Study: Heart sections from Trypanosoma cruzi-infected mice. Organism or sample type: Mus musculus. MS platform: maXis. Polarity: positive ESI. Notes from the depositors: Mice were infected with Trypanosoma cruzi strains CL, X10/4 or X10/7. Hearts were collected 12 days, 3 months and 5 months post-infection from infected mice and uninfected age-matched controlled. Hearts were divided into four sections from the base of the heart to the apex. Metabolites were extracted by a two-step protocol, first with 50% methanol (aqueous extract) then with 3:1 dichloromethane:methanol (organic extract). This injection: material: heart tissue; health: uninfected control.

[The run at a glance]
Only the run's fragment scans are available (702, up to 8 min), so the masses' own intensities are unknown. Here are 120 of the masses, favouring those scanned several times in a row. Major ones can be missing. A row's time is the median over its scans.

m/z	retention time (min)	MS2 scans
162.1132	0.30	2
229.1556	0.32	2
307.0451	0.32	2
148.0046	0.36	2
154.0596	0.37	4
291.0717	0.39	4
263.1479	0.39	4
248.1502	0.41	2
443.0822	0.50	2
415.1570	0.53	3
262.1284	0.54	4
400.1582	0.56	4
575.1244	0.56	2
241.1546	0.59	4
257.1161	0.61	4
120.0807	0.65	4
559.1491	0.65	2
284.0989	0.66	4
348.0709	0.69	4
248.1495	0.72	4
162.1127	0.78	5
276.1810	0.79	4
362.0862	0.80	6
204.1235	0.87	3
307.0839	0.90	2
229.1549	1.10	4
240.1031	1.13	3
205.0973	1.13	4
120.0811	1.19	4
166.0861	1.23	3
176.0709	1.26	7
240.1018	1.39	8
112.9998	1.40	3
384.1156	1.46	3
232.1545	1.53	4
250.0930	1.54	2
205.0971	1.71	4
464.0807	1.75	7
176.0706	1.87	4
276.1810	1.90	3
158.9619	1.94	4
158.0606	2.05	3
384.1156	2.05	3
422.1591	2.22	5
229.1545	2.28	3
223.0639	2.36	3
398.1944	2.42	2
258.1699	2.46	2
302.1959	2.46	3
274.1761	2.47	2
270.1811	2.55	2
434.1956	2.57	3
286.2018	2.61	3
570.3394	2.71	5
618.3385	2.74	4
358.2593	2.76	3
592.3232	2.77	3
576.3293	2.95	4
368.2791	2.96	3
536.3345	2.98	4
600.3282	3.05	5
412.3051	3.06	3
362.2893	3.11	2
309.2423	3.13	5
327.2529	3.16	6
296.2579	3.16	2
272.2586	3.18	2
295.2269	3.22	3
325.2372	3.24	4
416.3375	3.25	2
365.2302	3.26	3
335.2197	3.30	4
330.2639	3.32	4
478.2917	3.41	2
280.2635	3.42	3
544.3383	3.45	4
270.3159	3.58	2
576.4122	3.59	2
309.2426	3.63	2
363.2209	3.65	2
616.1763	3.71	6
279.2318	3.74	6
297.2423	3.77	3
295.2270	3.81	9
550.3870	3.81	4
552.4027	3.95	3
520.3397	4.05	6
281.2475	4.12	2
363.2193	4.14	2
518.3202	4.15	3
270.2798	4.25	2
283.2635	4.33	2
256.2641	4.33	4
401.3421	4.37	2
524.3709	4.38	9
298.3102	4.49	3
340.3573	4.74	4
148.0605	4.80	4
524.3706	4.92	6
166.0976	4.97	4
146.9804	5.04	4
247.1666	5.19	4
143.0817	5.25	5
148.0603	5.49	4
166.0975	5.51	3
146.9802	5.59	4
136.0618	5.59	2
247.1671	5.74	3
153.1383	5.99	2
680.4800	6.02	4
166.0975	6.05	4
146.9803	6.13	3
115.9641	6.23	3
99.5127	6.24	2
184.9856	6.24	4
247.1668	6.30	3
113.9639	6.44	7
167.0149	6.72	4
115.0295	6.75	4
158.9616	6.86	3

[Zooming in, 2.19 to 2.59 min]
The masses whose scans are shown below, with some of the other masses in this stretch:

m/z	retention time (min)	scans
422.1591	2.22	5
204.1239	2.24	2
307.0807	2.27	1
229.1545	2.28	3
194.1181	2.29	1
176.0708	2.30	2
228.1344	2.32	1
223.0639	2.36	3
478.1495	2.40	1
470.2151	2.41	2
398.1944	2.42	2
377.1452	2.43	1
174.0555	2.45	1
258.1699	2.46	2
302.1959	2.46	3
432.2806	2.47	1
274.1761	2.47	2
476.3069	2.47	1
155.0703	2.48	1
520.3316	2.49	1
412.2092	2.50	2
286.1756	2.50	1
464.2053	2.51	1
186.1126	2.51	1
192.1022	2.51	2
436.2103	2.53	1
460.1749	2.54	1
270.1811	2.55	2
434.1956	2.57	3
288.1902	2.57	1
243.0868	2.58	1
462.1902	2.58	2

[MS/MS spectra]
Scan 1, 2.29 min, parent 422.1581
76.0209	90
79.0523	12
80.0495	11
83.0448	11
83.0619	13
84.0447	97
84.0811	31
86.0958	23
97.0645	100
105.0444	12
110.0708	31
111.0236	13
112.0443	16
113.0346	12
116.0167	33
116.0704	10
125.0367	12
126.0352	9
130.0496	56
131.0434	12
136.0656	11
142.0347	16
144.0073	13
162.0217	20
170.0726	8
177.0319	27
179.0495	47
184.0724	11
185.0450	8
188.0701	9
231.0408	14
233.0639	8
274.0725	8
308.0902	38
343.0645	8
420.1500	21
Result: Ion C16H28N3O8S+, likely [M+H]+ of C16H27N3O8S; structure open.
Fragment ions: 76.0209 = C2H6NS+; 80.0495 = C5H6N+; 84.0447 = C4H6NO+; 84.0811 = C5H10N+; 86.0958 = C5H12N+; 97.0645 = C6H9O+; 105.0444 = C6H5N2+; 110.0708 = C5H8N3+; 113.0346 = C4H5N2O2+; 116.0167 = C4H6NOS+; 116.0704 = C5H10NO2+; 125.0367 = C2H9N2O2S+; 130.0496 = C5H8NO3+; 131.0434 = C4H7N2O3+; 142.0347 = C2H8NO6+; 162.0217 = C5H8NO3S+; 185.0450 = C8H9O5+; 188.0701 = C11H10NO2+; 308.0902 = C10H18N3O6S+

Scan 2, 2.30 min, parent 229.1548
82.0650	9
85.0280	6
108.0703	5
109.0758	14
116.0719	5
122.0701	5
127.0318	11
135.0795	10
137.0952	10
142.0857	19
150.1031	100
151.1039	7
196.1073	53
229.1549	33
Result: Ion C11H21N2O3+, likely [M+H]+ of C11H20N2O3; structure open. Likely class: Carboxylic acids and derivatives. This scan alone may not settle the call.
Fragment ions: 82.0650 = C5H8N+; 85.0280 = C4H5O2+; 109.0758 = C6H9N2+; 135.0795 = C9H11O+; 137.0952 = C9H13O+ loss of C2H8N2O2; 142.0857 = C7H12NO2+ loss of C4H9NO; 229.1549 = precursor

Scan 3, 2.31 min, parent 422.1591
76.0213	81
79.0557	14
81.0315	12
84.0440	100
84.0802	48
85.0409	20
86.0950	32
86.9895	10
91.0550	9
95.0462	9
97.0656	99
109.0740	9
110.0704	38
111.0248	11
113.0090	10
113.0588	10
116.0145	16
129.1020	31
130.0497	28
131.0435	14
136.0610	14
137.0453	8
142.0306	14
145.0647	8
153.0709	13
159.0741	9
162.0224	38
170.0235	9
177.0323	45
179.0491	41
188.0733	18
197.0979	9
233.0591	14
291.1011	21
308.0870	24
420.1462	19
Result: Ion C16H28N3O8S+, likely [M+H]+ of C16H27N3O8S; structure open. Likely class: Carboxylic acids and derivatives.
Fragment ions: 76.0213 = C2H6NS+; 84.0440 = C4H6NO+; 84.0802 = C5H10N+; 85.0409 = C3H5N2O+; 86.0950 = C5H12N+; 86.9895 = C3H3OS+; 91.0550 = C7H7+; 97.0656 = C6H9O+; 110.0704 = C5H8N3+; 111.0248 = C6H7S+; 113.0588 = C6H9O2+; 129.1020 = C6H13N2O+; 130.0497 = C5H8NO3+; 131.0435 = C4H7N2O3+; 136.0610 = C4H10NO4+; 137.0453 = C4H9O5+; 142.0306 = C6H8NOS+; 145.0647 = C10H9O+; 153.0709 = C12H9+; 162.0224 = C5H8NO3S+; 188.0733 = C8H14NO2S+; 233.0591 = C8H13N2O4S+; 291.1011 = C11H19N2O5S+; 308.0870 = C13H14N3O6+

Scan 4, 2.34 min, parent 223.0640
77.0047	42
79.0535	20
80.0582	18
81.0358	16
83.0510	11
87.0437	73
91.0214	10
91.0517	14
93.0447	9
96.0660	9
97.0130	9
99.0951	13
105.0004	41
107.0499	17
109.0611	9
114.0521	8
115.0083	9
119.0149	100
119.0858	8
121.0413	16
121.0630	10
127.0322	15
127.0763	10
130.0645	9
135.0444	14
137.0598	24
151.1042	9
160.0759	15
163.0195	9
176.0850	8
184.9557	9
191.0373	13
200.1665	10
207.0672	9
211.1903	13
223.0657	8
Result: Losses from the precursor: CH4O to 191.0373. Small ions: 127.0763 C7H11O2+, 119.0858 C9H11+, 107.0499 C7H7O+, 87.0437 C4H7O2+. No formula scored well. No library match.

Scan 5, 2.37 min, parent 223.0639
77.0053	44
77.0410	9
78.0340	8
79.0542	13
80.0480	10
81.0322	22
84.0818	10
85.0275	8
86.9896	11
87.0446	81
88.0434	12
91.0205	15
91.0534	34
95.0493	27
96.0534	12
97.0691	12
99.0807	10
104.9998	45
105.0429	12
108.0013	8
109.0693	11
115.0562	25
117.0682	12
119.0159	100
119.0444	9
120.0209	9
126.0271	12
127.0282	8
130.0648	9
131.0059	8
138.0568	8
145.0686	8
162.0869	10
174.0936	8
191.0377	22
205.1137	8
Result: Losses from the precursor: CH4O to 191.0377, C5H8O4 to 91.0205, C6H10O4 to 77.0053. Small ions: 130.0648 C9H8N+, 87.0446 C4H7O2+, 84.0818 C5H10N+, 79.0542 C6H7+, 78.0340 C5H4N+. No formula scored well. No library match.

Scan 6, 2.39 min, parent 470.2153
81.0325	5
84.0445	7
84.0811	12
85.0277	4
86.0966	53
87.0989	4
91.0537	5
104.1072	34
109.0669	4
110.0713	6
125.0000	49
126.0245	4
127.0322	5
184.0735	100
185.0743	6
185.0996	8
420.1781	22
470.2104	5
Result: A weak lead: PC 11:1;O2, C19H36NO10P, [M+H]+.
Fragment ions: 81.0325 = C5H5O+; 84.0445 = C4H6NO+; 84.0811 = C5H10N+; 85.0277 = C4H5O2+; 86.0966 = C5H12N+; 91.0537 = C7H7+; 104.1072 = C5H14NO+; 125.0000 = C2H6O4P+; 184.0735 = C5H15NO4P+; 420.1781 = C18H31NO8P+; 470.2104 = precursor

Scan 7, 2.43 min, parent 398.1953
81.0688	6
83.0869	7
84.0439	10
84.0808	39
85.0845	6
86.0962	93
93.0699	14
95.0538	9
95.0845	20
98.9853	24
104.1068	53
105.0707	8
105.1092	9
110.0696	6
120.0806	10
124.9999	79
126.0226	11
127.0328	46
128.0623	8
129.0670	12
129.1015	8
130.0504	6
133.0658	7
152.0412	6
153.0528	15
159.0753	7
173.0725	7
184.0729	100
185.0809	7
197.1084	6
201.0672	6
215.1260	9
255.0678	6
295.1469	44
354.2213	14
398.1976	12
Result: Tentative composition C16H33NO8P+.
Fragment ions: 81.0688 = C6H9+; 84.0439 = C4H6NO+; 84.0808 = C5H10N+; 86.0962 = C5H12N+; 93.0699 = C7H9+; 95.0845 = C7H11+; 98.9853 = H4O4P+; 104.1068 = C5H14NO+; 105.0707 = C8H9+; 120.0806 = C8H10N+; 124.9999 = C2H6O4P+; 130.0504 = C5H8NO3+; 133.0658 = C9H9O+; 184.0729 = C5H15NO4P+; 185.0809 = C9H13O4+; 201.0672 = C9H14O3P+; 215.1260 = C11H19O4+; 398.1976 = precursor

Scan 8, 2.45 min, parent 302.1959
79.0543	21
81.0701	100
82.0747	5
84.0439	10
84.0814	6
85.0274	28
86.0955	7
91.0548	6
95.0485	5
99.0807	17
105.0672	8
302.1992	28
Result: Ion C15H28NO5+, likely [M+H]+ of C15H27NO5; structure open. This scan alone may not settle the call.
Fragment ions: 79.0543 = C6H7+; 81.0701 = C6H9+; 84.0439 = C4H6NO+; 84.0814 = C5H10N+; 85.0274 = C4H5O2+; 86.0955 = C5H12N+; 91.0548 = C7H7+; 95.0485 = C6H7O+; 99.0807 = C6H11O+; 302.1992 = precursor

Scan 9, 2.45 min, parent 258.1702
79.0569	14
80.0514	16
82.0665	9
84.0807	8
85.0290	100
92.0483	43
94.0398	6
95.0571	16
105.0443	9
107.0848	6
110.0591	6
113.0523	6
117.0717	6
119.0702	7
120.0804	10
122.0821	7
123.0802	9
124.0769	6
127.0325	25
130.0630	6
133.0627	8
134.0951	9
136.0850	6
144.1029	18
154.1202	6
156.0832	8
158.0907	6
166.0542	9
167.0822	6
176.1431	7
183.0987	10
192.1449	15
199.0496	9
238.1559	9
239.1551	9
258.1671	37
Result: Tentative composition C13H24NO4+.
Fragment ions: 84.0807 = C5H10N+; 85.0290 = C4H5O2+; 92.0483 = C6H6N+; 107.0848 = C8H11+; 110.0591 = C6H8NO+; 119.0702 = C5H11O3+; 120.0804 = C8H10N+; 122.0821 = C4H12NO3+; 123.0802 = C8H11O+; 124.0769 = C7H10NO+; 134.0951 = C9H12N+; 144.1029 = C7H14NO2+; 176.1431 = C12H18N+; 258.1671 = precursor

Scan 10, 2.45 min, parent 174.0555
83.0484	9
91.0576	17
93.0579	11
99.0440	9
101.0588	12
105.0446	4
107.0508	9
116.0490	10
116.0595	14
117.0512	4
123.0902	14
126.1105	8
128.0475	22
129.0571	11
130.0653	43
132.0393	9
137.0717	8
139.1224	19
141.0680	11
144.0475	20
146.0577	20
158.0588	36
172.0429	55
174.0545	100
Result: Ion C10H8NO2+, likely [M+H]+ of C10H7NO2; structure open.

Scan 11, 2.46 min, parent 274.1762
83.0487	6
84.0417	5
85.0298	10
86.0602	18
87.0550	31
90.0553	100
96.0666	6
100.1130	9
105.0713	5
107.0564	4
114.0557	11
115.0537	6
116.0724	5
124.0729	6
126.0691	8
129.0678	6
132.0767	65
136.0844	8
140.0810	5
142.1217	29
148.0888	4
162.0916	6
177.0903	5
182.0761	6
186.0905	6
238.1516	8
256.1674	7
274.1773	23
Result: Tentative composition C12H24N3O4+.
Fragment ions: 83.0487 = C5H7O+; 86.0602 = C4H8NO+; 87.0550 = C3H7N2O+; 90.0553 = C3H8NO2+; 100.1130 = C6H14N+; 114.0557 = C5H8NO2+; 115.0537 = C9H7+; 132.0767 = C4H10N3O2+; 140.0810 = C6H10N3O+; 142.1217 = C8H16NO+; 162.0916 = C10H12NO+; 177.0903 = C11H13O2+; 256.1674 = C12H22N3O3+ loss of H2O; 274.1773 = precursor

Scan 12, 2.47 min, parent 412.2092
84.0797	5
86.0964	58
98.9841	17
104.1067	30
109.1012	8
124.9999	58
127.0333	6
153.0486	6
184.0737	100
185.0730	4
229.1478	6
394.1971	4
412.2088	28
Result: A weak lead: LPC 9:1;O, C17H34NO8P, [M+H]+.
Fragment ions: 84.0797 = C5H10N+; 86.0964 = C5H12N+; 98.9841 = H4O4P+; 104.1067 = C5H14NO+; 109.1012 = C8H13+; 124.9999 = C2H6O4P+; 394.1971 = C17H33NO7P+ loss of H2O; 412.2088 = precursor

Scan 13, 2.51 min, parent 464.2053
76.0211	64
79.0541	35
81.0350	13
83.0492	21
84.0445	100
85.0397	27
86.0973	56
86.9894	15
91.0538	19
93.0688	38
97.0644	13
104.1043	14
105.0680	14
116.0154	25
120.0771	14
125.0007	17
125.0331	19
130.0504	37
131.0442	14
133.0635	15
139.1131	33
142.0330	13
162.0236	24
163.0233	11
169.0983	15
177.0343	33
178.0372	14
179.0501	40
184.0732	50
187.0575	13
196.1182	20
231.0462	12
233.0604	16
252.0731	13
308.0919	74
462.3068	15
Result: Small ions: 86.0973 C5H12N+, 85.0397 C3H5N2O+, 84.0445 C4H6NO+, 79.0541 C6H7+. Commonly read as 84.0445 (glutamate or glutamine fragment), though other structures fit. Ranked ion formulas (unconfirmed): C19H34N3O8S+, score 0.13. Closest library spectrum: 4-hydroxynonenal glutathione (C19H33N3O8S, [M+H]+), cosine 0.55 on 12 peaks; too weak to name it. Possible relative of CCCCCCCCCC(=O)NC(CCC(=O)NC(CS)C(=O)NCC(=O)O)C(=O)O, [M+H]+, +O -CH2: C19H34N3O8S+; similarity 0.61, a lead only.

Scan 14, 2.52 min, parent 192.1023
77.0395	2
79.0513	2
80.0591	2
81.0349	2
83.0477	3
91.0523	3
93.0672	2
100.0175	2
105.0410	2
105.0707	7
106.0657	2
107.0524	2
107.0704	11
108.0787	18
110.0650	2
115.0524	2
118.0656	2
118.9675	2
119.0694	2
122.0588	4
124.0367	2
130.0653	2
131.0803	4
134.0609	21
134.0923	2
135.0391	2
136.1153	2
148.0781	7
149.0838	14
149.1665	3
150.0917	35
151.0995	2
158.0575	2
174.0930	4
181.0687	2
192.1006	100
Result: The ion is C11H14NO2+. This scan alone may not settle the call.
Fragment ions: 77.0395 = C6H5+; 83.0477 = C5H7O+; 105.0707 = C8H9+ loss of C3H5NO2; 106.0657 = C7H8N+ loss of C4H6O2; 118.0656 = C8H8N+ loss of C3H6O2; 122.0588 = C7H8NO+ loss of C4H6O; 130.0653 = C9H8N+ loss of C2H6O2; 134.0609 = C8H8NO+ loss of C3H6O; 150.0917 = C9H12NO+ loss of C2H2O; 192.1006 = precursor

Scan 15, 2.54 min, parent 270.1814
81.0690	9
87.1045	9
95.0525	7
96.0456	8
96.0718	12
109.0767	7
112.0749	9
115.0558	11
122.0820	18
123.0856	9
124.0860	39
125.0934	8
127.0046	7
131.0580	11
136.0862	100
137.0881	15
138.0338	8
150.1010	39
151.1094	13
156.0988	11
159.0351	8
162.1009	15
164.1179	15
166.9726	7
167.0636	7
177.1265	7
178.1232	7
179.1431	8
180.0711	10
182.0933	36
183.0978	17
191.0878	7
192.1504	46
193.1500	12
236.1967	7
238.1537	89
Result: Ion C13H24N3O3+, likely [M+H]+ of C13H23N3O3; structure open.
Fragment ions: 81.0690 = C6H9+; 96.0456 = C5H6NO+; 109.0767 = C6H9N2+; 112.0749 = C6H10NO+; 122.0820 = C4H12NO3+; 124.0860 = C6H10N3+; 136.0862 = C7H10N3+; 150.1010 = C8H12N3+; 164.1179 = C9H14N3+; 177.1265 = C12H17O+ loss of CH7N3O2; 178.1232 = C11H16NO+ loss of C2H8N2O2; 179.1431 = C12H19O+ loss of CH5N3O2; 238.1537 = C12H20N3O2+ loss of CH4O

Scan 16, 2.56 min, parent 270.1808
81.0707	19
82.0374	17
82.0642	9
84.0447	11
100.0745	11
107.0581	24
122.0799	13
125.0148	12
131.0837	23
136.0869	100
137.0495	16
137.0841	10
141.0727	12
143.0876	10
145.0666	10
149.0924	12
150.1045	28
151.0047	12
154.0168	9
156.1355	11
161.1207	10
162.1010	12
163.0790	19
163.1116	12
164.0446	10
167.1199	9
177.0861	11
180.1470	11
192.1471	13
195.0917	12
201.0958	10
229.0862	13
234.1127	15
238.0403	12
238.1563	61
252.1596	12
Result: Ion C13H24N3O3+, likely [M+H]+ of C13H23N3O3; structure open. This scan alone may not settle the call.
Fragment ions: 81.0707 = C6H9+; 82.0642 = C5H8N+; 84.0447 = C4H6NO+; 100.0745 = C5H10NO+; 122.0799 = C4H12NO3+; 136.0869 = C7H10N3+; 149.0924 = C5H13N2O3+; 163.1116 = C11H15O+; 238.1563 = C12H20N3O2+ loss of CH4O

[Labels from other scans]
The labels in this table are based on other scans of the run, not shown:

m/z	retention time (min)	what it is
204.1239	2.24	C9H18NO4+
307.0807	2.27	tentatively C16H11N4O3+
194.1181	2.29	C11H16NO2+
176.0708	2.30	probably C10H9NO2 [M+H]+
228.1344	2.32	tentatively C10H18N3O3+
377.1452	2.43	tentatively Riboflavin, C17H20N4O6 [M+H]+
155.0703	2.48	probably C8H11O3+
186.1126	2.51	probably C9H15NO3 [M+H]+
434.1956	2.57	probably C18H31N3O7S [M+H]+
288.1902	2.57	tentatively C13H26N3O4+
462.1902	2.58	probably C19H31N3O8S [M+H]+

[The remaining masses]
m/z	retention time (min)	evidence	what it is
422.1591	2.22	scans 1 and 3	probably C16H27N3O8S [M+H]+
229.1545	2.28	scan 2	probably C11H20N2O3 [M+H]+
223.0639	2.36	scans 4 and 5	not assigned
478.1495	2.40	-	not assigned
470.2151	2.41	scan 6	tentatively PC 11:1;O2, C19H36NO10P [M+H]+
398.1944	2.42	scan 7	tentatively C16H33NO8P+
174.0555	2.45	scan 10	probably C10H7NO2 [M+H]+
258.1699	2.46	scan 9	tentatively C13H24NO4+
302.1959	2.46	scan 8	probably C15H27NO5 [M+H]+
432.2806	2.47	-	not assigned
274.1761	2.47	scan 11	tentatively C12H24N3O4+
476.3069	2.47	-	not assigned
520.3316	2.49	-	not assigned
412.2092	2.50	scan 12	tentatively LPC 9:1;O, C17H34NO8P [M+H]+
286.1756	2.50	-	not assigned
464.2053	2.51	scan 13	not assigned
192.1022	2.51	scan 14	probably C11H14NO2+
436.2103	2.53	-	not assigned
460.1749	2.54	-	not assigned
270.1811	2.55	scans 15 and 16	probably C13H23N3O3 [M+H]+
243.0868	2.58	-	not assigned